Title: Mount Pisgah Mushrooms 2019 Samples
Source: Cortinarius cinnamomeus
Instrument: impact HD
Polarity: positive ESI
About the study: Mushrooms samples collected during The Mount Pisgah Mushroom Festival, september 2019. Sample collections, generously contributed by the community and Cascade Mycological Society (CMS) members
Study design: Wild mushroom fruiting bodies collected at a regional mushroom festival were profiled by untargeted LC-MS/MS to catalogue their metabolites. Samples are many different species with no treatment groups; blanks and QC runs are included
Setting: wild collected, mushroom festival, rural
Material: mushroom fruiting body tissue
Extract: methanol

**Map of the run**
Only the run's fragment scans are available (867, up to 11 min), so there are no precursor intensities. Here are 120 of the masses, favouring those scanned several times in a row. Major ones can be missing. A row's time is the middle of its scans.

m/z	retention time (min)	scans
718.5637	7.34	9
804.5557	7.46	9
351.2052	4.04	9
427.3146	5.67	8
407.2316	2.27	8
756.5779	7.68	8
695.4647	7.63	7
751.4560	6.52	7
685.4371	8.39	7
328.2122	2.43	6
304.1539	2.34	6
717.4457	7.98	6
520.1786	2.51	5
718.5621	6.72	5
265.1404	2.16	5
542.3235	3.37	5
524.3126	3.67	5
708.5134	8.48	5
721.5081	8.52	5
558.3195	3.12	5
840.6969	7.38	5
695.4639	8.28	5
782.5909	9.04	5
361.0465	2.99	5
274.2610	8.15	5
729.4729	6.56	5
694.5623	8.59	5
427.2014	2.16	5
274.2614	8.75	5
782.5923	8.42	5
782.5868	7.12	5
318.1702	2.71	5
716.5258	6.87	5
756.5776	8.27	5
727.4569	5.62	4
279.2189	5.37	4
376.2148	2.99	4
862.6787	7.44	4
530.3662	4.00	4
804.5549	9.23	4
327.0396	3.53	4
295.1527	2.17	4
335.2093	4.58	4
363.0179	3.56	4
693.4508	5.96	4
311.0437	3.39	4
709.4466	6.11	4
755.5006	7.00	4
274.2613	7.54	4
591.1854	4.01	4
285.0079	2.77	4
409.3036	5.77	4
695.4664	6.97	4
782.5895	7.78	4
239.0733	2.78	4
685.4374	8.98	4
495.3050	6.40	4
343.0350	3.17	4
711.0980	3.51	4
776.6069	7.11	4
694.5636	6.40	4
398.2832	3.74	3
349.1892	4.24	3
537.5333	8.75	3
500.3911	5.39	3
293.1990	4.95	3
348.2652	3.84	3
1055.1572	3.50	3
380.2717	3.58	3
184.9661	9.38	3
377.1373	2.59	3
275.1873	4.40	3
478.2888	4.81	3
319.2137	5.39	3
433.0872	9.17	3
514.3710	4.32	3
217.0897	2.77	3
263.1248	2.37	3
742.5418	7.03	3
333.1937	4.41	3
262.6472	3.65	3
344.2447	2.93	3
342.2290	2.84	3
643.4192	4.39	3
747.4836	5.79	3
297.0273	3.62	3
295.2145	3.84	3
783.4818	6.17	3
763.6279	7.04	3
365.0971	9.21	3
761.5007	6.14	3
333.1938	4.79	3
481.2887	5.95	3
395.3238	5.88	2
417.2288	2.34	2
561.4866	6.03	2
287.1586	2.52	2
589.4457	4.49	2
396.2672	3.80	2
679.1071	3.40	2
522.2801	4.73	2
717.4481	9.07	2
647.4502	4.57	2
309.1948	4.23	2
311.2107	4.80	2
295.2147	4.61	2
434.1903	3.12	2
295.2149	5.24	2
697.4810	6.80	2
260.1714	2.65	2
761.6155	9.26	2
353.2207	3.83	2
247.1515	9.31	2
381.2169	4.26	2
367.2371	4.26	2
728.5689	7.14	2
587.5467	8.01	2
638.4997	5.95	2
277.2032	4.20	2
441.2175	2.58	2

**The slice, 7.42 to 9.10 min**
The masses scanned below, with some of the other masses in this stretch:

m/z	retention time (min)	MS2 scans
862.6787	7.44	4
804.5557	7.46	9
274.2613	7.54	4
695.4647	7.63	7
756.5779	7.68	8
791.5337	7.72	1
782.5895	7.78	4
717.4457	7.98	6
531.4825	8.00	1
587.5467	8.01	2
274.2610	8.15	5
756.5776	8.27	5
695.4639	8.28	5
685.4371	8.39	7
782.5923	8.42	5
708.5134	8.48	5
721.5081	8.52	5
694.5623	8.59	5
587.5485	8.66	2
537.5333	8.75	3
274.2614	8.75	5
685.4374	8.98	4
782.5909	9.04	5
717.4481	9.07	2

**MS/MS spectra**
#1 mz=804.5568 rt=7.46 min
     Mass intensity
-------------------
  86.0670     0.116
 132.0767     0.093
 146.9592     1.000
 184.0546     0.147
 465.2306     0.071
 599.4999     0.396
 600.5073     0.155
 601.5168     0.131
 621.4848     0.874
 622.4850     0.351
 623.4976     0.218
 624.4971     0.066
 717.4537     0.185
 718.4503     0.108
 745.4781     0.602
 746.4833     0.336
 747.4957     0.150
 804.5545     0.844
Best ion formula, uncertain: C44H80NNaO8P+. A better scan would help confirm this. (p = 0.74).
Assigned peaks: 804.5545 precursor; 747.4957 C41H73NaO8P+ (C3H7N lost); 746.4833 C41H72NaO8P+•; 745.4781 C41H71NaO8P+ (C3H9N lost); 600.5073 C33H72NNaO4P+; 599.4999 C37H68NaO4+

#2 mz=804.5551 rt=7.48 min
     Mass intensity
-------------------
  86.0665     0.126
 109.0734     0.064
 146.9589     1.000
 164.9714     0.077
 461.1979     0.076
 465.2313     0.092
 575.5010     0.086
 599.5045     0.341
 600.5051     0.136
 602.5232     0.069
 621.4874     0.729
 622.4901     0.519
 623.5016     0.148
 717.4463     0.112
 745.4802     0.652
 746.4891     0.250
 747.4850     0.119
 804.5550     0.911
Best ion formula, uncertain: C44H80NNaO8P+. A better scan would help confirm this. (p = 0.76).
Assigned peaks: 804.5550 precursor; 746.4891 C41H72NaO8P+•; 745.4802 C41H71NaO8P+ (C3H9N lost); 717.4463 C39H67NaO8P+ (C5H13N lost); 622.4901 C35H70NNaO4P+; 599.5045 C39H67O4+; 164.9714 C5H3NaO3P+

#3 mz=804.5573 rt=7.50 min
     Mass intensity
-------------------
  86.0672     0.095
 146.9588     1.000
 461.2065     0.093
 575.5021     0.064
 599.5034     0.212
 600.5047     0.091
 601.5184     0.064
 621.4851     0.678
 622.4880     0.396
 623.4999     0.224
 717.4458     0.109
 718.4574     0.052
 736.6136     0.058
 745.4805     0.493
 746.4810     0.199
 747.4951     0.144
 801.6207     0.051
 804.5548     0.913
Best ion formula, uncertain: C44H80NNaO8P+. A better scan would help confirm this. (p = 0.76).
Assigned peaks: 804.5548 precursor; 747.4951 C41H73NaO8P+ (C3H7N lost); 745.4805 C41H71NaO8P+ (C3H9N lost); 717.4458 C39H67NaO8P+ (C5H13N lost); 461.2065 C23H35NaO6P+

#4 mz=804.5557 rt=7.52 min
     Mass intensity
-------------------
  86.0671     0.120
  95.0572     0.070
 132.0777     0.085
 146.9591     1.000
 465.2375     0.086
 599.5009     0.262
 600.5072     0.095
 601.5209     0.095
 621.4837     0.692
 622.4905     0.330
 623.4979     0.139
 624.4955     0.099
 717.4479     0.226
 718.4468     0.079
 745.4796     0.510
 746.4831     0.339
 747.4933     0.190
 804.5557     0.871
Best ion formula, uncertain: C44H80NNaO8P+. (p = 0.77).
Assigned peaks: 804.5557 precursor; 747.4933 C41H73NaO8P+ (C3H7N lost); 746.4831 C41H72NaO8P+•; 745.4796 C41H71NaO8P+ (C3H9N lost); 717.4479 C39H67NaO8P+ (C5H13N lost); 622.4905 C35H70NNaO4P+; 601.5209 C39H69O4+; 132.0777 C7H11NNa+

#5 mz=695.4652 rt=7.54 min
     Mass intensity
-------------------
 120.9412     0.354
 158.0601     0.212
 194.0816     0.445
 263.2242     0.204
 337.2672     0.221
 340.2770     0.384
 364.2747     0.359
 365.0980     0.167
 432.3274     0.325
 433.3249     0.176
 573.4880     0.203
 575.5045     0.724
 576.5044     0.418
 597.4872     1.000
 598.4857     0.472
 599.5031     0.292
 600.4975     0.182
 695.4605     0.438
Probably PA 34:2, C37H69O8P, as [M+Na]+.

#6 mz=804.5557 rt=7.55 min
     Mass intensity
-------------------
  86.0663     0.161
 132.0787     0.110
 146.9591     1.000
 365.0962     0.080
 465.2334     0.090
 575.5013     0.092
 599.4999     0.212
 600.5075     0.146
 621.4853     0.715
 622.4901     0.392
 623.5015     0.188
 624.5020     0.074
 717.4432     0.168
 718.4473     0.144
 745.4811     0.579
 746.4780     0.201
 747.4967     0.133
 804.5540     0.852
Best ion formula, uncertain: C44H80NNaO8P+. A better scan would help confirm this. (p = 0.76).
Assigned peaks: 804.5540 precursor; 745.4811 C41H71NaO8P+ (C3H9N lost); 717.4432 C39H67NaO8P+ (C5H13N lost); 622.4901 C35H70NNaO4P+; 600.5075 C33H72NNaO4P+; 599.4999 C37H68NaO4+; 132.0787 C7H11NNa+

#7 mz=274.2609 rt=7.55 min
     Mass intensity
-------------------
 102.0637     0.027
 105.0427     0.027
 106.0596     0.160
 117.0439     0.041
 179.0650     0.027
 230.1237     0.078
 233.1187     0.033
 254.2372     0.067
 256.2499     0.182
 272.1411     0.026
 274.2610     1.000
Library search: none. No formula scored well. Precursor loses H2O to 256.2499.

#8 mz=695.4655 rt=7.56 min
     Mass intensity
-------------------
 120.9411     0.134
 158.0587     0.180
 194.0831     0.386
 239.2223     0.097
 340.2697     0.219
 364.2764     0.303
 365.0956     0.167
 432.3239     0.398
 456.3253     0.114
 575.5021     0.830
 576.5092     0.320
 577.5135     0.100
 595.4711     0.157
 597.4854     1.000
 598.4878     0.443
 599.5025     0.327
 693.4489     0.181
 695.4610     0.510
Probably PA 34:2, C37H69O8P, as [M+Na]+. (p = 0.87).
Assigned peaks: 695.4610 precursor; 599.5025 C37H68NaO4+ (HO4P lost); 597.4854 C37H66NaO4+ (H3PO4 lost); 575.5021 C35H68NaO4+; 432.3239 C27H44O4+•; 364.2764 C26H36O+•

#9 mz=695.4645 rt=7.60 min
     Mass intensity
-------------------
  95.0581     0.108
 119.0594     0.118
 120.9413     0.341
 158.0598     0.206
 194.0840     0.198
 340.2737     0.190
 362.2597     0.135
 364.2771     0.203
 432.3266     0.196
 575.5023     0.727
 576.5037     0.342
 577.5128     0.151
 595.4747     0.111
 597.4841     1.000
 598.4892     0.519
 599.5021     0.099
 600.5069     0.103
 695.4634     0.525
Probably PA 34:2, C37H69O8P, as [M+Na]+. (p = 0.88).
Assigned peaks: 695.4634 precursor; 599.5021 C37H68NaO4+ (HO4P lost); 597.4841 C37H66NaO4+ (H3PO4 lost); 575.5023 C35H68NaO4+; 364.2771 C26H36O+•; 340.2737 C22H37NaO+•

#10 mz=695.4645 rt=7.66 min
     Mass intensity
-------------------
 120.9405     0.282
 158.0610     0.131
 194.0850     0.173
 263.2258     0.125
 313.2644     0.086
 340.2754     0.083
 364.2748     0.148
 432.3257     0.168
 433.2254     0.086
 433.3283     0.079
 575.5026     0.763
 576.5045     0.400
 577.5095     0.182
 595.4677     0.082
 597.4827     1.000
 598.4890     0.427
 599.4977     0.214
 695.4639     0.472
Probably PA 34:2, C37H69O8P, as [M+Na]+. (p = 0.89).
Assigned peaks: 695.4639 precursor; 599.4977 C37H68NaO4+ (HO4P lost); 597.4827 C37H66NaO4+ (H3PO4 lost); 575.5026 C35H68NaO4+; 432.3257 C27H44O4+•

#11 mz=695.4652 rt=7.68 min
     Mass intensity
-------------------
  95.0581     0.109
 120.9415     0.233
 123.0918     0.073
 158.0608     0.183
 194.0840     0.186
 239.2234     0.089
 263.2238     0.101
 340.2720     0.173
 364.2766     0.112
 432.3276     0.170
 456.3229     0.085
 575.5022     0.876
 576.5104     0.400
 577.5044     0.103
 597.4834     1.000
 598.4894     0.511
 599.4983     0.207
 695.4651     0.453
Probably PA 34:2, C37H69O8P, as [M+Na]+. (p = 0.90).
Assigned peaks: 695.4651 precursor; 599.4983 C37H68NaO4+ (HO4P lost); 597.4834 C37H66NaO4+ (H3PO4 lost); 575.5022 C35H68NaO4+; 364.2766 C26H36O+•; 340.2720 C22H37NaO+•

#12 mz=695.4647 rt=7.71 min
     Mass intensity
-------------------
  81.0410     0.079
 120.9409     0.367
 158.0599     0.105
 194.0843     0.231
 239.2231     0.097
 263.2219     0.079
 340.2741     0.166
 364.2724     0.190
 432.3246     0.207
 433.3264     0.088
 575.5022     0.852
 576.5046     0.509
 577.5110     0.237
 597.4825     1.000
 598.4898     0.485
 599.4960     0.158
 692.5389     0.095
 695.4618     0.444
Probably PA 34:2, C37H69O8P, as [M+Na]+. (p = 0.89).
Assigned peaks: 597.4825 C37H66NaO4+ (H3PO4 lost); 575.5022 C35H68NaO4+; 432.3246 C27H44O4+•; 340.2741 C22H37NaO+•; 263.2219 C14H31O4+

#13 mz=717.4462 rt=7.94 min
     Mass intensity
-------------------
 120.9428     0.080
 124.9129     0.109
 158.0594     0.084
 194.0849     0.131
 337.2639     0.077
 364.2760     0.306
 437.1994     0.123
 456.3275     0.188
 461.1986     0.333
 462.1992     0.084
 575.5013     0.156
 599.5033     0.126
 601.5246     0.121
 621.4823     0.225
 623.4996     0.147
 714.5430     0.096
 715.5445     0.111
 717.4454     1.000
Best ion formula, uncertain: C39H67NaO8P+. A better scan would help confirm this.

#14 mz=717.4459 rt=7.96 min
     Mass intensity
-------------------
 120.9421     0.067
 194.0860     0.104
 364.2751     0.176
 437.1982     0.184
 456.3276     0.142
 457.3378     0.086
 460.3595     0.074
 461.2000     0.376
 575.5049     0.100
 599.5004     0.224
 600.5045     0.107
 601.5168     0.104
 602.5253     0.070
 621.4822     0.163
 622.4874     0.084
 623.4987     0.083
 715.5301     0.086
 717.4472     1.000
Best ion formula, uncertain: C39H67NaO8P+. A better scan would help confirm this.

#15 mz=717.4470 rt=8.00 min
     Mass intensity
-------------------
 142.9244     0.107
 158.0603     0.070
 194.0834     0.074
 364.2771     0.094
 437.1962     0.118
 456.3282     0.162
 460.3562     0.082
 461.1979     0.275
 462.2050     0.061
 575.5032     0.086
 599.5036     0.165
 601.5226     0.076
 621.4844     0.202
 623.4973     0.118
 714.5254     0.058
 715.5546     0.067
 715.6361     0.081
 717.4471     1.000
Best ion formula, uncertain: C39H67NaO8P+. A better scan would help confirm this.

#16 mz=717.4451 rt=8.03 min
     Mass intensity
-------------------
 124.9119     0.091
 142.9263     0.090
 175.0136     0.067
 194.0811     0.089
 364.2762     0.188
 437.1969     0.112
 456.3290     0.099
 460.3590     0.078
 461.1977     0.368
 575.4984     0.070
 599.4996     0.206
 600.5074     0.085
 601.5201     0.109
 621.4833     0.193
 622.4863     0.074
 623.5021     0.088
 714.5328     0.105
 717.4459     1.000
Best ion formula, uncertain: C39H67NaO8P+. A better scan would help confirm this.

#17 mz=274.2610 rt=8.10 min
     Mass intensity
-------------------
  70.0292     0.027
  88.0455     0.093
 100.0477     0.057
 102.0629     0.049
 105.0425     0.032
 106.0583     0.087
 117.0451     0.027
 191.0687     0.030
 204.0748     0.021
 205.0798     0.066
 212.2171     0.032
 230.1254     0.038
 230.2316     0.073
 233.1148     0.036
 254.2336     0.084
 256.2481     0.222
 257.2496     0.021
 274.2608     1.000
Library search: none. No formula scored well. Fragments with one fitting formula: 70.0292 C3H4NO+.

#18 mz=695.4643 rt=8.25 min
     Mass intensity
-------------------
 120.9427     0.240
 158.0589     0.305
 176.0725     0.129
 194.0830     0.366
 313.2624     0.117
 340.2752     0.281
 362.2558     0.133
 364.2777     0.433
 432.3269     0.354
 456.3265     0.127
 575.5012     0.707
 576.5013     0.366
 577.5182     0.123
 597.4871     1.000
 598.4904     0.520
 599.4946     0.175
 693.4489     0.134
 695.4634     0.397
Probably PA 34:2, C37H69O8P, as [M+Na]+. (p = 0.86).
Assigned peaks: 695.4634 precursor; 598.4904 C37H67NaO4+•; 597.4871 C37H66NaO4+ (H3PO4 lost); 575.5012 C35H68NaO4+; 364.2777 C26H36O+•

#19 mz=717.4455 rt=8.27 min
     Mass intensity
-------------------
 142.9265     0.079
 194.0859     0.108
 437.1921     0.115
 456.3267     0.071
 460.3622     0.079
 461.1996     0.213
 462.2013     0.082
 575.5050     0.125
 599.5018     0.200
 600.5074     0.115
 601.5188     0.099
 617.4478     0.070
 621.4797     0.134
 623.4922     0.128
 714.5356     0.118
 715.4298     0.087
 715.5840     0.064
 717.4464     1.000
Best ion formula, uncertain: C39H67NaO8P+. A better scan would help confirm this.

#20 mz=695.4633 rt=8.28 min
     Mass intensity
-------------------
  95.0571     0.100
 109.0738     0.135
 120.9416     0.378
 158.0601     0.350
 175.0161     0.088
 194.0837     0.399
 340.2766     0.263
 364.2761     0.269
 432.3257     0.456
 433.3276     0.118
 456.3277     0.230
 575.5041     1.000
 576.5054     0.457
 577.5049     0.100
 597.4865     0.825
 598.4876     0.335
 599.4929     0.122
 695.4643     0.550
Probably PA 34:2, C37H69O8P, as [M+Na]+. (p = 0.89).
Assigned peaks: 695.4643 precursor; 597.4865 C37H66NaO4+ (H3PO4 lost); 575.5041 C35H68NaO4+; 432.3257 C27H44O4+•; 364.2761 C26H36O+•; 340.2766 C24H36O+•

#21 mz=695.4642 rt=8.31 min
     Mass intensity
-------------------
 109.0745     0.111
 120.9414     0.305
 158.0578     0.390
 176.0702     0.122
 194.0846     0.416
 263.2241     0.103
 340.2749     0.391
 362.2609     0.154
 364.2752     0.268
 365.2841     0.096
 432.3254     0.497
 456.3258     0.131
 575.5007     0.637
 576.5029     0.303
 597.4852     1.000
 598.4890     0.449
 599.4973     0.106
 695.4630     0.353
Probably PA 34:2, C37H69O8P, as [M+Na]+. (p = 0.86).
Assigned peaks: 695.4630 precursor; 597.4852 C37H66NaO4+ (H3PO4 lost); 575.5007 C35H68NaO4+; 432.3254 C27H44O4+•; 365.2841 C26H37O+; 362.2609 C26H34O+•

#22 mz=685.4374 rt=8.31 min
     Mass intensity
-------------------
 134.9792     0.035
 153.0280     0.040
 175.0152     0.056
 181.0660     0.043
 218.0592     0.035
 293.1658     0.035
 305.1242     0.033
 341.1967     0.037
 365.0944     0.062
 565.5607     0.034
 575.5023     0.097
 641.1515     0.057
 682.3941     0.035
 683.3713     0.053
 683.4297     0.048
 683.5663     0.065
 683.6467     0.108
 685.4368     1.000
Best ion formula, uncertain: C42H63NaO4P+. Another ion of the same compound would help confirm this.

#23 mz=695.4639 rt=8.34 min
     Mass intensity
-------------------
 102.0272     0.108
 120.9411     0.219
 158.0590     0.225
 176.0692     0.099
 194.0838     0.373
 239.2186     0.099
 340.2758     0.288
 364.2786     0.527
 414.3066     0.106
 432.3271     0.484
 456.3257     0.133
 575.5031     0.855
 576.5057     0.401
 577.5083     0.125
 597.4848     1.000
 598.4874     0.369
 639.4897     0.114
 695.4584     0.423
Probably PA 34:2, C37H69O8P, as [M+Na]+. (p = 0.85).
Assigned peaks: 695.4584 precursor; 597.4848 C37H66NaO4+ (H3PO4 lost); 575.5031 C35H68NaO4+; 340.2758 C24H36O+•

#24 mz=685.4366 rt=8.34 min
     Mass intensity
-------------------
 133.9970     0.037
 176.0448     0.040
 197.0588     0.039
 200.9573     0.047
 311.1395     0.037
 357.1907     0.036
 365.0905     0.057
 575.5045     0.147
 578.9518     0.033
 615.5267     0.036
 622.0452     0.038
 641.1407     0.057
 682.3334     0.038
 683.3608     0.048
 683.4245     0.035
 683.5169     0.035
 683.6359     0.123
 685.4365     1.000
Best ion formula, uncertain: C42H63NaO4P+. Another ion of the same compound would help confirm this.

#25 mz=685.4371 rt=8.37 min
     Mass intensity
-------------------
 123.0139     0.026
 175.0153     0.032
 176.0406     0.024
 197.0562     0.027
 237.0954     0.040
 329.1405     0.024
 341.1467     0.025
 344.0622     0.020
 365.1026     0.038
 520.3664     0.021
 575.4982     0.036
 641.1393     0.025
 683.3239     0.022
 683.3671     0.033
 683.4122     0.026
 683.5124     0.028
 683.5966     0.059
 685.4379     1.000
Best ion formula, uncertain: C42H63NaO4P+. Another ion of the same compound would help confirm this.

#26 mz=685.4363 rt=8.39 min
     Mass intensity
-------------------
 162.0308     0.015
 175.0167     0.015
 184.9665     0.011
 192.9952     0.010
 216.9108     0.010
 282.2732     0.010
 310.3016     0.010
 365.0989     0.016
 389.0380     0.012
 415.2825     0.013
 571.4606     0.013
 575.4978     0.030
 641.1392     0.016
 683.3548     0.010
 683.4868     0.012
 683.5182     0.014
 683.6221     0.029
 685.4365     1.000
Best ion formula, uncertain: C42H63NaO4P+. Another ion of the same compound would help confirm this.

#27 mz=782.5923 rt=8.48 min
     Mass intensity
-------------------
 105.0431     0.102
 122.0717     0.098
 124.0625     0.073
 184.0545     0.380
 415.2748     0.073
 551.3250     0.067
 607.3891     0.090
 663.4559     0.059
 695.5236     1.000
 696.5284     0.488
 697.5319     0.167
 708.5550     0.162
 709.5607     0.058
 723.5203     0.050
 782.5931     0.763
Best ion formula, uncertain: C48H80NO7+. (p = 0.51).
Assigned peaks: 782.5931 precursor; 723.5203 C45H71O7+ (C3H9N lost); 708.5550 C45H74NO5+ (C3H6O2 lost); 695.5236 C44H71O6+ (C4H9NO lost)

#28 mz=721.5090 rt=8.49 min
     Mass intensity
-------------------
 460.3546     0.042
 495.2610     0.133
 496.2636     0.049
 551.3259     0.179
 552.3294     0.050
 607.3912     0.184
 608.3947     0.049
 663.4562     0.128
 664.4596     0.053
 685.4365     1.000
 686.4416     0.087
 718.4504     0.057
Best ion formula, uncertain: C44H70N2O4P+. Another ion of the same compound would help confirm this. Much of the strong signal is not assigned to this ion.

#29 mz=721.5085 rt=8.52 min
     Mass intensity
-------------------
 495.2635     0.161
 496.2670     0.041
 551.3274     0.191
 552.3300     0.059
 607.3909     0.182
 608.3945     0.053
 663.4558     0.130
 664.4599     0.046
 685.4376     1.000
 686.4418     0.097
Best ion formula, uncertain: C44H70N2O4P+. Another ion of the same compound would help confirm this. Much of the strong signal is not assigned to this ion.

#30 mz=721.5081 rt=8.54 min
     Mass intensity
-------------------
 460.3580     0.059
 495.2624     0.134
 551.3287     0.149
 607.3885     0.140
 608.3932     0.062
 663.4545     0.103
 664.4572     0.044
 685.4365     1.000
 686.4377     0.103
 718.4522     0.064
Best ion formula, uncertain: C44H70N2O4P+. Another ion of the same compound would help confirm this. Much of the strong signal is not assigned to this ion.

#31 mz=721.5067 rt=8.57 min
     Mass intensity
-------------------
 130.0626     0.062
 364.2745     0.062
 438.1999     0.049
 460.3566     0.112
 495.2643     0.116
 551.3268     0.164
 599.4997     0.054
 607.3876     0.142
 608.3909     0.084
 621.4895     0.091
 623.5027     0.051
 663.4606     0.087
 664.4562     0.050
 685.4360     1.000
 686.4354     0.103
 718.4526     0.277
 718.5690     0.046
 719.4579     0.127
Best ion formula, uncertain: C44H70N2O4P+. Another ion of the same compound would help confirm this. Much of the strong signal is not assigned to this ion.

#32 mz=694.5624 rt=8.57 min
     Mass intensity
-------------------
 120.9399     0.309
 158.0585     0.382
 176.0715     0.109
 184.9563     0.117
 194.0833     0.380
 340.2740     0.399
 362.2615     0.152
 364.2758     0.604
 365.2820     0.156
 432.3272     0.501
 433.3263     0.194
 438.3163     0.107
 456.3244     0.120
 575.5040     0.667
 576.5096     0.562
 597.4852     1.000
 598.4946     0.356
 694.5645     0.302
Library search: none. No formula scored well.

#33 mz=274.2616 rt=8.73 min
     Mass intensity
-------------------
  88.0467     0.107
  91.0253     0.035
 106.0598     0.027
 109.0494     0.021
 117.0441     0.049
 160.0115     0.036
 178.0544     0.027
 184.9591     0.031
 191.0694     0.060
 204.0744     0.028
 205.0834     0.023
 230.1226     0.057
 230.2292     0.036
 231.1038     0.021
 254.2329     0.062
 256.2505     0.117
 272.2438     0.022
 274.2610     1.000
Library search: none. No formula scored well. Precursor loses H2O to 256.2505.

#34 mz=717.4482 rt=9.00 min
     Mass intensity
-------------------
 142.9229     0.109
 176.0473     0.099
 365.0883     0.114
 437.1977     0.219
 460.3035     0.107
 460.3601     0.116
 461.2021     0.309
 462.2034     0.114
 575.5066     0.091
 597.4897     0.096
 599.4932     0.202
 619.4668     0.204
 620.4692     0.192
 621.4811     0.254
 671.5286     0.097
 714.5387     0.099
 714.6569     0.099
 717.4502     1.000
The ion is C39H67NaO8P+. A better scan would help confirm this.

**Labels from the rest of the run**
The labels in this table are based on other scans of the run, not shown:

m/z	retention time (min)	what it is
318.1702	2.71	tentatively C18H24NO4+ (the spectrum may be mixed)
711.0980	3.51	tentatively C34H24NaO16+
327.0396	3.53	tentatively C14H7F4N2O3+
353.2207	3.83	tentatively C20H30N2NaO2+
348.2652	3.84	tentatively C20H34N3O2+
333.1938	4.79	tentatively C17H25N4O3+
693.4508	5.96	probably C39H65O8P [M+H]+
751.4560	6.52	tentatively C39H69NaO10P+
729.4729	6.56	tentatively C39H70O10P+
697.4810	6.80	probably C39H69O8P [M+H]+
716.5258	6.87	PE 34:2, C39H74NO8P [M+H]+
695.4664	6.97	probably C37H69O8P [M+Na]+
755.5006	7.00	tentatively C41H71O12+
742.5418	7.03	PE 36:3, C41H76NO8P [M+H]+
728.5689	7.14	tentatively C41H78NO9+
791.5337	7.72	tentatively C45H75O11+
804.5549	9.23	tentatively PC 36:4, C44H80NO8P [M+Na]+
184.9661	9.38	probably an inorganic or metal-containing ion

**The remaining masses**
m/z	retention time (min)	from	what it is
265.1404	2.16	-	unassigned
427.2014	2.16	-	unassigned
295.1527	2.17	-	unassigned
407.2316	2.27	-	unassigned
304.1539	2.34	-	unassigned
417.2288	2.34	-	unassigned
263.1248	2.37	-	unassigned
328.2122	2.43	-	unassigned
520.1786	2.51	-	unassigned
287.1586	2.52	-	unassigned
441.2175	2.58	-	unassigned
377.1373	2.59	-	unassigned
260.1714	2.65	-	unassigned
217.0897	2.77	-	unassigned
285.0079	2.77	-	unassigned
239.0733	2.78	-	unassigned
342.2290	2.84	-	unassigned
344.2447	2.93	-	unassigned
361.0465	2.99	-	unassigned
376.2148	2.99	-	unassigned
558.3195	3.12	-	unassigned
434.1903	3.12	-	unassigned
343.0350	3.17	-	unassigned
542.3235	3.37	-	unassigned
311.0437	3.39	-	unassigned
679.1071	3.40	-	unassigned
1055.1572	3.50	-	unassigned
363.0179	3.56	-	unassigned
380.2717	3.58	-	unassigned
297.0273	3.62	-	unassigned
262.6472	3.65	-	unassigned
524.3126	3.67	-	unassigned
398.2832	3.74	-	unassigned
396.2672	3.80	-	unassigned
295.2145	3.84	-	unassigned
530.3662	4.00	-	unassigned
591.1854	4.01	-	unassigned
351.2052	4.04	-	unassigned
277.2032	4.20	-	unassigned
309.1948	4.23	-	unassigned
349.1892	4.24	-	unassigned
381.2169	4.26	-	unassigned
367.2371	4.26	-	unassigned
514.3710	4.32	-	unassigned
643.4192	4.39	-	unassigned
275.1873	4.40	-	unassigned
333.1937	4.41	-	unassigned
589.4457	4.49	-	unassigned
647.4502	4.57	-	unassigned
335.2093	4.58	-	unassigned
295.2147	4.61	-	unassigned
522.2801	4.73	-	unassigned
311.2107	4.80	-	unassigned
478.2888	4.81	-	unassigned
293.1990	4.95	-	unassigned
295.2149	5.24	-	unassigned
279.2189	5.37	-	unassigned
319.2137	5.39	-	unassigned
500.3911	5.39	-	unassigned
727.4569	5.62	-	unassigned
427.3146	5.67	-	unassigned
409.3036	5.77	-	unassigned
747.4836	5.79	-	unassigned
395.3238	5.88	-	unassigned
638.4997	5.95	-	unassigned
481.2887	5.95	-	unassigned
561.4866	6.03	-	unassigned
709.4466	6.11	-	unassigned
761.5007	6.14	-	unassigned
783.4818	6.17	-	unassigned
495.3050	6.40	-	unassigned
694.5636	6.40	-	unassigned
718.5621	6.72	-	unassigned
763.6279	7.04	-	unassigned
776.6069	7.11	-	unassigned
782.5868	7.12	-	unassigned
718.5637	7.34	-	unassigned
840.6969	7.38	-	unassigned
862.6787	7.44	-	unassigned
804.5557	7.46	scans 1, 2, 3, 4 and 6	tentatively C44H80NNaO8P+
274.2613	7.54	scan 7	unassigned
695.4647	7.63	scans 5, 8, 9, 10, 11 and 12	likely PA 34:2, C37H69O8P [M+Na]+
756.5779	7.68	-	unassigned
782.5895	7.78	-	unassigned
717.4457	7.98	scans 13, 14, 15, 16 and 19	tentatively C39H67NaO8P+
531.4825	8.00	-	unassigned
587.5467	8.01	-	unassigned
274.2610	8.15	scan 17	unassigned
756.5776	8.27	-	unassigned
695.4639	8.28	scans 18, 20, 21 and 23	likely PA 34:2, C37H69O8P [M+Na]+
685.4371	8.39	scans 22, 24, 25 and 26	tentatively C42H63NaO4P+
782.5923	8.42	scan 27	tentatively C48H80NO7+
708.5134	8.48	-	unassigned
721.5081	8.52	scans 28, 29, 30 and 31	tentatively C44H70N2O4P+ (the spectrum may be mixed)
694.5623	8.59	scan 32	unassigned
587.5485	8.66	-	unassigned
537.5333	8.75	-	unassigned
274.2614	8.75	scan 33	unassigned
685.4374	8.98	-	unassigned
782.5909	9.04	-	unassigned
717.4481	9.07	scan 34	probably C39H67NaO8P+
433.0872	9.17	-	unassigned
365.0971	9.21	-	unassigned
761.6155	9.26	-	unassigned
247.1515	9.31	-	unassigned